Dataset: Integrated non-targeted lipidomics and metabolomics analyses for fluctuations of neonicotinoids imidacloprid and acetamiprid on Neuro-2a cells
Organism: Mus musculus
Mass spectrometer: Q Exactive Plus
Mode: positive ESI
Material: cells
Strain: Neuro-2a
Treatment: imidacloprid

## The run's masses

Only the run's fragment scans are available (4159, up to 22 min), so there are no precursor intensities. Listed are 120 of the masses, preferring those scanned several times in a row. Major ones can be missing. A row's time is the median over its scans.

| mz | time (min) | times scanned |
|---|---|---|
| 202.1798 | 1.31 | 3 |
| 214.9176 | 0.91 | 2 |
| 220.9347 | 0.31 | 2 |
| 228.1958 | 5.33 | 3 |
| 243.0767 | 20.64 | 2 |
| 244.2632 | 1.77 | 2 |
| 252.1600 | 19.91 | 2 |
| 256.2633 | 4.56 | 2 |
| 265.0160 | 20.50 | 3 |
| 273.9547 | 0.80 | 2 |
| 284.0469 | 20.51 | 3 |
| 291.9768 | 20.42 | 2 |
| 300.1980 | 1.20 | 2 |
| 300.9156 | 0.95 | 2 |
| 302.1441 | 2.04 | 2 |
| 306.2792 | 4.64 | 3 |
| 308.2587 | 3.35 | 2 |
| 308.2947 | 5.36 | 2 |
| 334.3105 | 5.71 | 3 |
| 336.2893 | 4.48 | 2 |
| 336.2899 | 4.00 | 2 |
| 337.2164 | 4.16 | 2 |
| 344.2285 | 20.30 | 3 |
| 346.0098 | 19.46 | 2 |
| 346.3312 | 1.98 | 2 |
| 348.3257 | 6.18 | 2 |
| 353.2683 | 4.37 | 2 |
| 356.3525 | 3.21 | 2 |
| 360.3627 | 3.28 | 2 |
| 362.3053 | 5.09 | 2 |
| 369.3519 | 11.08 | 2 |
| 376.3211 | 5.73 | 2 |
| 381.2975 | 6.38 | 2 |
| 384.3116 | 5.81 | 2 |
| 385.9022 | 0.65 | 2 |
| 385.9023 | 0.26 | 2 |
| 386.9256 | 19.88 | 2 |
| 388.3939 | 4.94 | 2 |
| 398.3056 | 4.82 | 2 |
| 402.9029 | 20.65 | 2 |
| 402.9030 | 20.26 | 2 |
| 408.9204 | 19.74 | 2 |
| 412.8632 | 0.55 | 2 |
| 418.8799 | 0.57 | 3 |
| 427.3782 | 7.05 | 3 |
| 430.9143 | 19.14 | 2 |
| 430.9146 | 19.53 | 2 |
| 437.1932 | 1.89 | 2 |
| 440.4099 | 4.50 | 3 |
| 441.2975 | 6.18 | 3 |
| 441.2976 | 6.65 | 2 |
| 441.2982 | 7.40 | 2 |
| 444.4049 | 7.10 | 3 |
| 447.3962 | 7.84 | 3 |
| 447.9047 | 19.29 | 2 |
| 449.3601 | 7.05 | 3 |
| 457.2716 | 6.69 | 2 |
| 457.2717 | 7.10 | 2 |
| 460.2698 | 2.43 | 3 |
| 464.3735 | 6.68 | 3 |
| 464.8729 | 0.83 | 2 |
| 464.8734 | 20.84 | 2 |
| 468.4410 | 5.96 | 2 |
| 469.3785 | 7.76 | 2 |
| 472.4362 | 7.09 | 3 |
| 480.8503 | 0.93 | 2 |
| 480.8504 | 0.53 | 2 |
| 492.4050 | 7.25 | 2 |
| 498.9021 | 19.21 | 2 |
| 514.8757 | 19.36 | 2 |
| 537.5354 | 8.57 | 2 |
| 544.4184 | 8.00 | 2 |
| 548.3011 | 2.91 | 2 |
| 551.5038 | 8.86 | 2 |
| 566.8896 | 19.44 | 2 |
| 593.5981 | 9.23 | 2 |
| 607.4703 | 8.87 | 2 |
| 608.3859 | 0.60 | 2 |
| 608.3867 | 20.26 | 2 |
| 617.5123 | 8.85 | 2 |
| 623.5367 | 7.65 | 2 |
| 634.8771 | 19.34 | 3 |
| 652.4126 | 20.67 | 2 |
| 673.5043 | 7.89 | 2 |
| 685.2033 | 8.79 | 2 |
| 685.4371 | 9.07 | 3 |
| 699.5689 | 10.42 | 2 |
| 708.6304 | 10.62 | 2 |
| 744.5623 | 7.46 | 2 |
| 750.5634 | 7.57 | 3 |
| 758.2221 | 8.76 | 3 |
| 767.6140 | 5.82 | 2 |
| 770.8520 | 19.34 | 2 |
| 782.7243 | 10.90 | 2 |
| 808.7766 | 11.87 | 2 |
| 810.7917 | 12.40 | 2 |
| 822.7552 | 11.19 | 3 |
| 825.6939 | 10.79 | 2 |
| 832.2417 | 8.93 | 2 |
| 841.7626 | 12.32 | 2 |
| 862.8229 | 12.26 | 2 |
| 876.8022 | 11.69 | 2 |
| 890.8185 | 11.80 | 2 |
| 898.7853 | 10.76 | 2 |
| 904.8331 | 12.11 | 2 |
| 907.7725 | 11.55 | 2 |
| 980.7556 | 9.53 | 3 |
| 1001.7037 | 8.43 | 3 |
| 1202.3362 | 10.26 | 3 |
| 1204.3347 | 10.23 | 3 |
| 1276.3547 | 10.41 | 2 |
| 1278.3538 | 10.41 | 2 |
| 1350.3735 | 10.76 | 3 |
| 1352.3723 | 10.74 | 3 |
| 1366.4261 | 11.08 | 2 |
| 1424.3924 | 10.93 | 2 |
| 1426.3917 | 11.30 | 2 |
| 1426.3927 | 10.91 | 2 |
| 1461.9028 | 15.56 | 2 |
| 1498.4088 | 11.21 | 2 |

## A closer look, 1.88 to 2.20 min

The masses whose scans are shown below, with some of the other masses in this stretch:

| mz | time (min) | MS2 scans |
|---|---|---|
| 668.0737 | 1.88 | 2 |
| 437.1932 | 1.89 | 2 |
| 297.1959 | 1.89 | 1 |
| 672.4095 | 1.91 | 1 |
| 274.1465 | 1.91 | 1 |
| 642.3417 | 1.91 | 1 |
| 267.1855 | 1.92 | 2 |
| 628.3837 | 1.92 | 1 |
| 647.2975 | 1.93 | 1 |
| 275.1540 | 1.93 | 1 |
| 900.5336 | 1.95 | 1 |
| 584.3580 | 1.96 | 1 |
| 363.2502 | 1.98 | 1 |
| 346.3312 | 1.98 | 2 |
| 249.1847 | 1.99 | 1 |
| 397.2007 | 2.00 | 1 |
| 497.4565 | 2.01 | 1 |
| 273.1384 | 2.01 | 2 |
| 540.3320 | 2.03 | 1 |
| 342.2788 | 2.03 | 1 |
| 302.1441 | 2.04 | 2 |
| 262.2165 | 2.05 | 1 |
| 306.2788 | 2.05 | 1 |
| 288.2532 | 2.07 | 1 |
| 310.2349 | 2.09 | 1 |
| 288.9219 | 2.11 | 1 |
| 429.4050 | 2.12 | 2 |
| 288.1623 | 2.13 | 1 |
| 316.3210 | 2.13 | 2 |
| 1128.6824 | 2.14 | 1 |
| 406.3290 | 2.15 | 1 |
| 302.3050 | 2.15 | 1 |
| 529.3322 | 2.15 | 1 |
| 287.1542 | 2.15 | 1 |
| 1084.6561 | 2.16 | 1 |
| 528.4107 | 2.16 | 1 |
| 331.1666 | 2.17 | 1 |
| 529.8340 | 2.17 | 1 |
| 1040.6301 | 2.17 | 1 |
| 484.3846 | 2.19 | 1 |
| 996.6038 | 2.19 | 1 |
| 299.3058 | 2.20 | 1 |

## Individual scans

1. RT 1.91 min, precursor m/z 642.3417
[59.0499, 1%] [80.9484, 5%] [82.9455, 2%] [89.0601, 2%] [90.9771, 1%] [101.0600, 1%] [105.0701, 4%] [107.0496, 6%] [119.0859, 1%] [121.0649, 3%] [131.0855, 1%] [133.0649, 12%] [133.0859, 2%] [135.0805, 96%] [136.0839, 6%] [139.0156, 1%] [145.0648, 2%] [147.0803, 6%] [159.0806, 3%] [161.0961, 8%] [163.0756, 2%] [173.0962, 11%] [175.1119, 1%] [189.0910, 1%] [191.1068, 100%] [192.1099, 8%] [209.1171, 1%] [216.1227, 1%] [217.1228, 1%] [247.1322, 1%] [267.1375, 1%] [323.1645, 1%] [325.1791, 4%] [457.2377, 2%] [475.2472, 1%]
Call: [M+NH4]+ of C39H44O7, probably CC(C)(c1ccc(OCC(O)COc2ccc(C(C)(C)c3ccc(OCC4CO4)cc3)cc2)cc1)c1ccc(OCC2CO2)cc1. Likely class: Benzene and substituted derivatives.
Fragment ions: 191.1068 C12H15O2+ | 173.0962 C12H13O+ | 161.0961 C11H13O+ | 147.0803 C10H11O+ | 135.0805 C9H11O+ | 133.0649 C9H9O+ | 107.0496 C7H7O+
Chance of each structure for C39H44O7 [M+NH4]+: CC(C)(c1ccc(OCC(O)COc2ccc(C(C)(C)c3ccc(OCC4CO4)cc3)cc2)cc1)c1ccc(OCC2CO2)cc1, p=70% | other, p=30%

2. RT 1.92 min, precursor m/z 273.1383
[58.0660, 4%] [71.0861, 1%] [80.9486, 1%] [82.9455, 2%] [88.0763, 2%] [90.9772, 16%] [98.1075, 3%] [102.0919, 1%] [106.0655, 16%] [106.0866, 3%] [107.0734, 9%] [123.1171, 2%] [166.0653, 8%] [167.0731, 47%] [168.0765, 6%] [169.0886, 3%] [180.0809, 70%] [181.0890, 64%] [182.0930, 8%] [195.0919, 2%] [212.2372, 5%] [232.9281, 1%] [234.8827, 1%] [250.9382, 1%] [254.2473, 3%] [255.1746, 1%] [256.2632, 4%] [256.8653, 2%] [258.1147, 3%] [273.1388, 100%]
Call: Best ion formula, uncertain: C19H17N2+.
Fragment ions: 273.1388 C19H17N2+ precursor | 181.0890 C13H11N+• | 180.0809 C13H10N+ (loss of C6H7N) | 167.0731 C12H9N+• | 166.0653 C12H8N+ (loss of C7H9N) | 107.0734 C7H9N+• | 106.0655 C7H8N+ (loss of C12H9N) | 58.0660 C3H8N+
Chance of each structure for C19H16N2 [M+H]+: N-methyl-N-phenylcarbazol-9-amine, CN(c1ccccc1)n1c2ccccc2c2ccccc21, p=44% | other, p=56%

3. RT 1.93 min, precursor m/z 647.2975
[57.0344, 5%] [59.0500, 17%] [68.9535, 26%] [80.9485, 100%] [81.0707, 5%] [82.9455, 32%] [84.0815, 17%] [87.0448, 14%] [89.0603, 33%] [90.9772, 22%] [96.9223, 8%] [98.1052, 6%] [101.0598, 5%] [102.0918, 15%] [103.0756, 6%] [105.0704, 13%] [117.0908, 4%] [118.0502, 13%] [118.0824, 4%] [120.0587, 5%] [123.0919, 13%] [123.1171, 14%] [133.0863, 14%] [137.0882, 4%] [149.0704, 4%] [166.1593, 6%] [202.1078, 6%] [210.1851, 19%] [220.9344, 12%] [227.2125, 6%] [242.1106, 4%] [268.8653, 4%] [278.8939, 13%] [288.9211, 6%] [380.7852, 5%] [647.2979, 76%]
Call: Elutes with scan 1, and the two masses fit one molecule, C39H44O7, as [M+NH4]+ there and [M+Na]+ here. From this scan alone: Small ions: 166.1593 C11H20N+, 133.0863 C6H13O3+, 123.0919 C7H11N2+, 118.0502 C4H8NO3+, 105.0704 C8H9+, 103.0756 C5H11O2+, 102.0918 C5H12NO+, 101.0598 C5H9O2+, 89.0603 C4H9O2+, 87.0448 C4H7O2+, 84.0815 C5H10N+, 59.0500 C3H7O+. Formula: undetermined. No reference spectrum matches.

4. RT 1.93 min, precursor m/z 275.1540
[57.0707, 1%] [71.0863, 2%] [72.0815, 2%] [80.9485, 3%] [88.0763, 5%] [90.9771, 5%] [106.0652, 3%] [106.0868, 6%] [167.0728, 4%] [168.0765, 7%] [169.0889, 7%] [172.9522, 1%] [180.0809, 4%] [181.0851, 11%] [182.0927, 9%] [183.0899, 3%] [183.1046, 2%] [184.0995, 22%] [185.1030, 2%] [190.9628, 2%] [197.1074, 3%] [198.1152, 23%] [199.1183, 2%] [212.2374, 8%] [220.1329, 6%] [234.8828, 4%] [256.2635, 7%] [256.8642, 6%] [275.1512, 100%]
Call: Likely formula C19H18N2 ([M+H]+, ion C19H19N2+).

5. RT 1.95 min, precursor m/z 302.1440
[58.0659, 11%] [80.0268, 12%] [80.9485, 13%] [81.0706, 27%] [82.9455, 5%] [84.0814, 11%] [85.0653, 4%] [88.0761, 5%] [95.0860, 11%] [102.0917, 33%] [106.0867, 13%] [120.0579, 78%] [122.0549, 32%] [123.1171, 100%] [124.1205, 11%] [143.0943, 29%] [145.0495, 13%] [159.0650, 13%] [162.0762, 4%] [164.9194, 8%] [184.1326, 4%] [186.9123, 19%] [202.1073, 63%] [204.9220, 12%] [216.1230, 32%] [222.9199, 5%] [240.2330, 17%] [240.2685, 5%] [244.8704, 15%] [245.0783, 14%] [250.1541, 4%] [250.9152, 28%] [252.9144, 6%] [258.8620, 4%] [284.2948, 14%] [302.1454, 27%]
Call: Small ions: 106.0867 C4H12NO2+, 102.0917 C5H12NO+, 95.0860 C7H11+, 84.0814 C5H10N+, 81.0706 C6H9+, 58.0659 C3H8N+. Ranked ion formulas (unconfirmed): C10H24NO9+, score 0.36. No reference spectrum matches.

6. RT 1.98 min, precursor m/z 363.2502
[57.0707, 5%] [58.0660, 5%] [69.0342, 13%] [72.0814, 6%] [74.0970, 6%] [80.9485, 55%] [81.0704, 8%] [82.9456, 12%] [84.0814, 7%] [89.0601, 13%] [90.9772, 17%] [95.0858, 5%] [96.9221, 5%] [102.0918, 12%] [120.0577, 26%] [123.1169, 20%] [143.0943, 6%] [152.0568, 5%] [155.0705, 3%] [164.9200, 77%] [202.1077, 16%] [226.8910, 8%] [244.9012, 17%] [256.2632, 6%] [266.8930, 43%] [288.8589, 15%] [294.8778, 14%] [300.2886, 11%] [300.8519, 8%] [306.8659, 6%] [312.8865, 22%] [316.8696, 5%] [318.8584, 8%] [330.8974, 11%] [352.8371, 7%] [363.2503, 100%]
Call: Small ions: 102.0918 C5H12NO+, 95.0858 C7H11+, 89.0601 C4H9O2+, 84.0814 C5H10N+, 81.0704 C6H9+, 74.0970 C4H12N+, 72.0814 C4H10N+, 69.0342 C4H5O+, 58.0660 C3H8N+, 57.0707 C4H9+. Formula: undetermined. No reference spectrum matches.

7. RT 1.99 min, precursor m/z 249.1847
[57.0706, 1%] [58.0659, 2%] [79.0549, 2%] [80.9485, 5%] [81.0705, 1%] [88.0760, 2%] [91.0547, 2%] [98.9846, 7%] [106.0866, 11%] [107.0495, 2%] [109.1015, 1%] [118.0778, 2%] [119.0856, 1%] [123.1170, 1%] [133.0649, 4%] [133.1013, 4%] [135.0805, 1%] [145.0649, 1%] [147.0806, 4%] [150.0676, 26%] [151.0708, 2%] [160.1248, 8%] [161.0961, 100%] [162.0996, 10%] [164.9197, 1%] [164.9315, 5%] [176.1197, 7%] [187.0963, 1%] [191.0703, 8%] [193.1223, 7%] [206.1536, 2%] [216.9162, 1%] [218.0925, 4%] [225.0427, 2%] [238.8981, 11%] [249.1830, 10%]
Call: Likely formula C16H24O2 ([M+H]+, ion C16H25O2+).
Fragment ions: 249.1830 C16H25O2+ precursor | 193.1223 C12H17O2+ (loss of C4H8) | 161.0961 C11H13O+ (loss of C5H12O) | 150.0676 C9H10O2+•

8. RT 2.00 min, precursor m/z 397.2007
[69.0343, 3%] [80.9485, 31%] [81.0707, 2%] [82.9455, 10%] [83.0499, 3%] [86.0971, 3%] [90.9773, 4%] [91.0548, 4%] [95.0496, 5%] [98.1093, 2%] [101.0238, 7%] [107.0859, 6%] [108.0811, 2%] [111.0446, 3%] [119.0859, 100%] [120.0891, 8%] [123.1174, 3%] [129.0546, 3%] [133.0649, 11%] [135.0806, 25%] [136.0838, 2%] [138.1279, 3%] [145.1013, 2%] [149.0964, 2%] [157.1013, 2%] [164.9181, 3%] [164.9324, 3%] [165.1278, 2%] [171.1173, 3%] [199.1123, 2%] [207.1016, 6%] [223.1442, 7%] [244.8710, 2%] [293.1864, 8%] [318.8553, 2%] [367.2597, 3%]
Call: Small ions: 119.0859 C9H11+, 107.0859 C8H11+, 101.0238 C4H5O3+, 95.0496 C6H7O+. Formula: undetermined. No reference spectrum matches.

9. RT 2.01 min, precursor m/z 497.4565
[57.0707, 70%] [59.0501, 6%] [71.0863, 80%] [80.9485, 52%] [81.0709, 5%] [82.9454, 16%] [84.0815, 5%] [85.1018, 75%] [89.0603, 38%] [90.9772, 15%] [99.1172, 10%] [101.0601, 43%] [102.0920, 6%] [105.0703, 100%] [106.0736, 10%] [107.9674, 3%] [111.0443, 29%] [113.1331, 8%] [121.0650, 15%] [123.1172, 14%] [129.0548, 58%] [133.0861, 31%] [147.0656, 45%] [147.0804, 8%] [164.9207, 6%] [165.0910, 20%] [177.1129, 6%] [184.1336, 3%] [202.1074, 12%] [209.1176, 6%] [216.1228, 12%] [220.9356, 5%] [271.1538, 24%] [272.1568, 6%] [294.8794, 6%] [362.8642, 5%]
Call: Small ions: 113.1331 C8H17+, 111.0443 C6H7O2+, 105.0703 C8H9+, 102.0920 C5H12NO+, 101.0601 C5H9O2+, 99.1172 C7H15+, 89.0603 C4H9O2+, 85.1018 C6H13+, 81.0709 C6H9+, 71.0863 C5H11+, 57.0707 C4H9+. Formula: undetermined. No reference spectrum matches.

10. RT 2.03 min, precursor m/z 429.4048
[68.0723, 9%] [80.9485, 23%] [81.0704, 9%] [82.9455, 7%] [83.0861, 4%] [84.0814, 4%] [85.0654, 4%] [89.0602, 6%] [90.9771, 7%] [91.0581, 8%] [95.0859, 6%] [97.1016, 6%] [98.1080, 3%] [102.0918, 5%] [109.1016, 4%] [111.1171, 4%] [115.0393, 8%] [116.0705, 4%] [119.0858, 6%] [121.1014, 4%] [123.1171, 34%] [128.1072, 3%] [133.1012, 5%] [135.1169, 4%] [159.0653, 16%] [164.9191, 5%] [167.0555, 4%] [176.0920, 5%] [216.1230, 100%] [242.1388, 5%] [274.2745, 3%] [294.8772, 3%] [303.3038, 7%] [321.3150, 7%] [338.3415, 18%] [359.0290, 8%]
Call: Mass differences fit C3H9NO2 to 338.3415. Small ions: 133.1012 C10H13+, 119.0858 C9H11+, 115.0393 C5H7O3+, 97.1016 C7H13+, 95.0859 C7H11+, 89.0602 C4H9O2+, 81.0704 C6H9+. Formula: undetermined. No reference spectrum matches.

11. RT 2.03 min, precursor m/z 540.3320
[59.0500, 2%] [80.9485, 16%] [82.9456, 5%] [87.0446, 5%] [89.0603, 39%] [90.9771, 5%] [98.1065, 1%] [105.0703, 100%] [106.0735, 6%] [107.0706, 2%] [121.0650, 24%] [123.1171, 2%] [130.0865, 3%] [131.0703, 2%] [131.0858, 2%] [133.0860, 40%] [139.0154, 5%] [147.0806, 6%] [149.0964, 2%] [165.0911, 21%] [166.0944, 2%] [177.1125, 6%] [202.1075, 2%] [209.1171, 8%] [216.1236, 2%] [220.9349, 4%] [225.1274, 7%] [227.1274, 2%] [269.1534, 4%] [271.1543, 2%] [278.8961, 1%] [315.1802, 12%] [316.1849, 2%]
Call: Small ions: 121.0650 C8H9O+, 105.0703 C8H9+, 89.0603 C4H9O2+, 87.0446 C4H7O2+. Formula: undetermined. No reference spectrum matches.

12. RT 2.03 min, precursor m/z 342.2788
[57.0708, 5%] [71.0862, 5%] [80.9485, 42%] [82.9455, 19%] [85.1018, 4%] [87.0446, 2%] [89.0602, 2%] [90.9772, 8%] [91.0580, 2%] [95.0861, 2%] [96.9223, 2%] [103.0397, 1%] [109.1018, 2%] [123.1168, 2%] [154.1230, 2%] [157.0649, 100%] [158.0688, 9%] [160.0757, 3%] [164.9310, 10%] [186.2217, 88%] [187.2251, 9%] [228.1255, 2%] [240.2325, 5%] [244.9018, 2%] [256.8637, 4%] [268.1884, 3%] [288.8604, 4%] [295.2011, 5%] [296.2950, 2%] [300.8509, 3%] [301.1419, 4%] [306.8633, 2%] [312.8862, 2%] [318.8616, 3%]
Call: Likely formula C23H35NO ([M+H]+, ion C23H36NO+). Likely class: Naphthalenes.
Fragment ions: 240.2325 C15H30NO+ (loss of C8H6) | 186.2217 C12H28N+ (loss of C11H8O) | 157.0649 C11H9O+ (loss of C12H27N) | 85.1018 C6H13+ | 71.0862 C5H11+ | 57.0708 C4H9+
Chance of each structure for C23H35NO [M+H]+: CCCCCCCCCCCCNCc1c(O)ccc2ccccc12 (in silico), p=17% | other, p=83%

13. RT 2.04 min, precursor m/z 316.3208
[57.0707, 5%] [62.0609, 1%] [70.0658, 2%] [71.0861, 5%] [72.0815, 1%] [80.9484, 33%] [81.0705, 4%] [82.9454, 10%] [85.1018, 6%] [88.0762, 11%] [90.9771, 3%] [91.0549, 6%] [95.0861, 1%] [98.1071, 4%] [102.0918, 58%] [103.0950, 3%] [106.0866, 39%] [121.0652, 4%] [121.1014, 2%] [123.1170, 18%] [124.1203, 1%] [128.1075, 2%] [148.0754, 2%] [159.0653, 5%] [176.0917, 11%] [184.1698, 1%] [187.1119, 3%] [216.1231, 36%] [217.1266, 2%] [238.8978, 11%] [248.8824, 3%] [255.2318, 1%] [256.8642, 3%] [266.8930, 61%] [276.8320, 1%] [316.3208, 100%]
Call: Ion formula C19H42NO2+; adduct and structure open.

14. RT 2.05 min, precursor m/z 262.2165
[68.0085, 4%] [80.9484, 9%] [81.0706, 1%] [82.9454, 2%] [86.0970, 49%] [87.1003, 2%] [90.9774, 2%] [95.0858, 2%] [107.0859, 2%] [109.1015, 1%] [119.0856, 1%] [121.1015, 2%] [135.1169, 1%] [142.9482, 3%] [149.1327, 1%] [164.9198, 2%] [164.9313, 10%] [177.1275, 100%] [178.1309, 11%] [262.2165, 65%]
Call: Likely formula C17H27NO ([M+H]+, ion C17H28NO+).
Fragment ions: 262.2165 C17H28NO+ precursor | 177.1275 C12H17O+ (loss of C5H11N) | 86.0970 C5H12N+ (loss of C12H16O)
Chance of each structure for C17H27NO [M+H]+: 2-tert-butyl-4-methyl-6-(piperidin-1-ylmethyl)phenol, Cc1cc(CN2CCCCC2)c(O)c(C(C)(C)C)c1, p=24% | other, p=76%

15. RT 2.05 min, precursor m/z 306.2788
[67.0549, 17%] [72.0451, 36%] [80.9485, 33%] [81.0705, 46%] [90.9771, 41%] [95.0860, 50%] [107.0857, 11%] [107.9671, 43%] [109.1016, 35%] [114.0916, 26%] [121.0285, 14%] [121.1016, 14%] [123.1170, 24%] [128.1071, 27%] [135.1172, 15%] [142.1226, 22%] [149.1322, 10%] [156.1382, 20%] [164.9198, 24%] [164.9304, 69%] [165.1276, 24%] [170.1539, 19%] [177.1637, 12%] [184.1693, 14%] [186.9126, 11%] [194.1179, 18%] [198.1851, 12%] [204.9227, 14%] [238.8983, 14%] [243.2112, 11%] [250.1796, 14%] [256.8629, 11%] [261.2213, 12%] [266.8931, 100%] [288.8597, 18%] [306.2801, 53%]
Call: Best ion formula, uncertain: C20H36NO+.
Fragment ions: 306.2801 C20H36NO+ precursor | 261.2213 C18H29O+ (loss of C2H7N) | 243.2112 C18H27+ | 198.1851 C12H24NO+ (loss of C8H12) | 184.1693 C11H22NO+ (loss of C9H14) | 177.1637 C13H21+ (loss of C7H15NO) | 170.1539 C10H20NO+ (loss of C10H16) | 165.1276 C11H17O+ (loss of C9H19N) | 156.1382 C9H18NO+ (loss of C11H18) | 149.1322 C11H17+ (loss of C9H19NO) | 142.1226 C8H16NO+ (loss of C12H20) | 135.1172 C10H15+ (loss of C10H21NO) | 128.1071 C7H14NO+ (loss of C13H22) | 121.1016 C9H13+ (loss of C11H23NO) | 114.0916 C6H12NO+ (loss of C14H24) | 109.1016 C8H13+ (loss of C12H23NO) | 107.0857 C8H11+ (loss of C12H25NO) | 95.0860 C7H11+ | 81.0705 C6H9+ | 72.0451 C3H6NO+ | 67.0549 C5H7+

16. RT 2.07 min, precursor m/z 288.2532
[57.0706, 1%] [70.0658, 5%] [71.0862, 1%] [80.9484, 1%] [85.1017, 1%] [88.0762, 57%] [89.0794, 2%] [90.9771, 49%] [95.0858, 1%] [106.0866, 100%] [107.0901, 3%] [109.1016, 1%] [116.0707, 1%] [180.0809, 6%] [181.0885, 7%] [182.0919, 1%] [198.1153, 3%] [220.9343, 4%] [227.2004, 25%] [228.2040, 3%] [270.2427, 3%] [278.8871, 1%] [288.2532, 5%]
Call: [M+H]+ of C16H33NO3: Lauryl diethanolamide, CCCCCCCCCCCC(=O)N(CCO)CCO, or an isomer much like it. Likely class: Fatty Acyls.
Fragment ions: 288.2532 C16H34NO3+ precursor | 227.2004 C14H27O2+ (loss of C2H7NO) | 106.0866 C4H12NO2+ (loss of C12H22O) | 88.0762 C4H10NO+ | 70.0658 C4H8N+

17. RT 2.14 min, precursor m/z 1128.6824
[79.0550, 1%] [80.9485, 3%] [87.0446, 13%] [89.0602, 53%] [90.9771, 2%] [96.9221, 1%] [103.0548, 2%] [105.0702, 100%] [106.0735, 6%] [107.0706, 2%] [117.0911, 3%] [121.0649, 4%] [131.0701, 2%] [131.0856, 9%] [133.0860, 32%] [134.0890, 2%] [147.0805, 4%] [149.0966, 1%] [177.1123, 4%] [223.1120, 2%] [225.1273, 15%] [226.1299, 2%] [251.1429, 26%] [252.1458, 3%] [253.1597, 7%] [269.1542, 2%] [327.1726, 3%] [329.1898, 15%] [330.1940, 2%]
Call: Small ions: 131.0856 C10H11+, 105.0702 C8H9+, 89.0602 C4H9O2+, 87.0446 C4H7O2+. Formula: undetermined. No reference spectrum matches.

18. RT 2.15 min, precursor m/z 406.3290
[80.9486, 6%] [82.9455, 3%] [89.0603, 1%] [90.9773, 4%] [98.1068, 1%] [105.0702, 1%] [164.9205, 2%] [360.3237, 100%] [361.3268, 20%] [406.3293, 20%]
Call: Ion formula C23H45NNaO3+; adduct and structure open. Another ion of the same compound would help confirm this.
Fragment ions: 406.3293 C23H45NNaO3+ precursor | 360.3237 C22H43NNaO+ (loss of CH2O2)

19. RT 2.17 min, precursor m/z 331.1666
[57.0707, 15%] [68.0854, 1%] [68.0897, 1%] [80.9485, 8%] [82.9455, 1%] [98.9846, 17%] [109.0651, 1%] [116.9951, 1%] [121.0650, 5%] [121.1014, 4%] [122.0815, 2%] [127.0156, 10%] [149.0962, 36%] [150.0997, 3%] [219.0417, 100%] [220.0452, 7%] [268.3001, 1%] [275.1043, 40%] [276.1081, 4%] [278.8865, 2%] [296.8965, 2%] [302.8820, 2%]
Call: Likely formula C16H27O5P ([M+H]+, ion C16H28O5P+). Likely class: Organic phosphoric acids and derivatives.
Fragment ions: 275.1043 C12H20O5P+ (loss of C4H8) | 219.0417 C8H12O5P+ (loss of C8H16) | 149.0962 C10H13O+ (loss of C6H15O4P) | 127.0156 C2H8O4P+ | 121.0650 C8H9O+ | 98.9846 H4O4P+ | 57.0707 C4H9+
Chance of each structure for C16H27O5P [M+H]+: (3,5-ditert-butyl-4-hydroxyphenyl) dimethyl phosphate, COP(=O)(OC)Oc1cc(C(C)(C)C)c(O)c(C(C)(C)C)c1, p=50% | other, p=50%

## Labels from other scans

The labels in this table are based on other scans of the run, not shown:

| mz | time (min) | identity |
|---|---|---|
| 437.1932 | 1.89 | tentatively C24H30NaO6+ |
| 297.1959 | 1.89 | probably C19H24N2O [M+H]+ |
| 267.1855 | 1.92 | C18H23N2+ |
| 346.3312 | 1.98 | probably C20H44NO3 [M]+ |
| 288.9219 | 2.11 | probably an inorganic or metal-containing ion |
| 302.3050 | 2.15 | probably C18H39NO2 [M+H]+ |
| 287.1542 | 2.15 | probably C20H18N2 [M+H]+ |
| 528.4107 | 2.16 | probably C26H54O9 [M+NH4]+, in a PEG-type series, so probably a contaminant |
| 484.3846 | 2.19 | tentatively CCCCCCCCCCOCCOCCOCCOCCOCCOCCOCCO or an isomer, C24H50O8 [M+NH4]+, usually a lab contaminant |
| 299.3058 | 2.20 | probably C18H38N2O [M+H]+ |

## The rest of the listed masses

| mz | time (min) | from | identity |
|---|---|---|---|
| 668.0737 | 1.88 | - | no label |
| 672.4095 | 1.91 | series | likely an ethoxylated polymer, in a series with steps of C2H4O |
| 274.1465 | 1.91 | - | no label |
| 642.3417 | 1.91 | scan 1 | likely CC(C)(c1ccc(OCC(O)COc2ccc(C(C)(C)c3ccc(OCC4CO4)cc3)cc2)cc1)c1ccc(OCC2CO2)cc1, C39H44O7 [M+NH4]+, usually a lab contaminant |
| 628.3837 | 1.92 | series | likely an ethoxylated polymer, in a series with steps of C2H4O |
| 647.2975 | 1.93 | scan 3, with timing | probably [M+Na]+ of the molecule that gives 642.3417 (C39H44O7), usually a lab contaminant |
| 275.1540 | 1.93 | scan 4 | probably C19H18N2 [M+H]+ |
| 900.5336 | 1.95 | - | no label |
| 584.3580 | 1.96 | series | likely an ethoxylated polymer, in a series with steps of C2H4O |
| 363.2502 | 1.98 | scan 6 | no label |
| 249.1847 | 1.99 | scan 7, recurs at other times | probably C16H24O2 [M+H]+ (perhaps background, or a peak's tail) |
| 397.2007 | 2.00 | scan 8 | no label |
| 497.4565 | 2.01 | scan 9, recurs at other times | no label (perhaps background, or a peak's tail) |
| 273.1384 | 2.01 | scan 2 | tentatively C19H17N2+ |
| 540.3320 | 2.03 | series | likely an ethoxylated polymer, in a series with steps of C2H4O |
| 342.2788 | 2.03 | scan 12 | probably C23H35NO [M+H]+ |
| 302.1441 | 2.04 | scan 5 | no label |
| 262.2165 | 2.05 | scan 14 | probably C17H27NO [M+H]+ |
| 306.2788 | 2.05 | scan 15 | tentatively C20H36NO+ |
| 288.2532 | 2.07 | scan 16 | Lauryl diethanolamide or an isomer, C16H33NO3 [M+H]+, usually a lab contaminant |
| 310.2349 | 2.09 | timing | probably [M+Na]+ of the molecule that gives 288.2532 (Lauryl diethanolamide or an isomer), usually a lab contaminant |
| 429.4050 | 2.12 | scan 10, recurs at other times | no label (perhaps background, or a peak's tail) |
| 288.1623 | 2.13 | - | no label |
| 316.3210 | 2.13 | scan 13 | probably C19H42NO2+ |
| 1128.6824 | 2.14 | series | likely an ethoxylated polymer, in a series with steps of C2H4O |
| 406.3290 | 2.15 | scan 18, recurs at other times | probably C23H45NNaO3+ (perhaps background, or a peak's tail) |
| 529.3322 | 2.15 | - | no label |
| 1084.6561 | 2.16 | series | likely an ethoxylated polymer, in a series with steps of C2H4O |
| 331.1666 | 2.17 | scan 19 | probably C16H27O5P [M+H]+ |
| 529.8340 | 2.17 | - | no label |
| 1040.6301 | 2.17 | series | likely an ethoxylated polymer, in a series with steps of C2H4O |
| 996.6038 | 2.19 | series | likely an ethoxylated polymer, in a series with steps of C2H4O |

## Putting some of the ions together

- At 1.91 min, 2 masses probably come from one molecule, likely CC(C)(c1ccc(OCC(O)COc2ccc(C(C)(C)c3ccc(OCC4CO4)cc3)cc2)cc1)c1ccc(OCC2CO2)cc1 (C39H44O7), usually a lab contaminant: 642.3417 [M+NH4]+ and 647.2975 [M+Na]+.
- At 2.07 min, 2 masses probably come from one molecule, Lauryl diethanolamide or an isomer (C16H33NO3), usually a lab contaminant: 288.2532 [M+H]+ and 310.2349 [M+Na]+.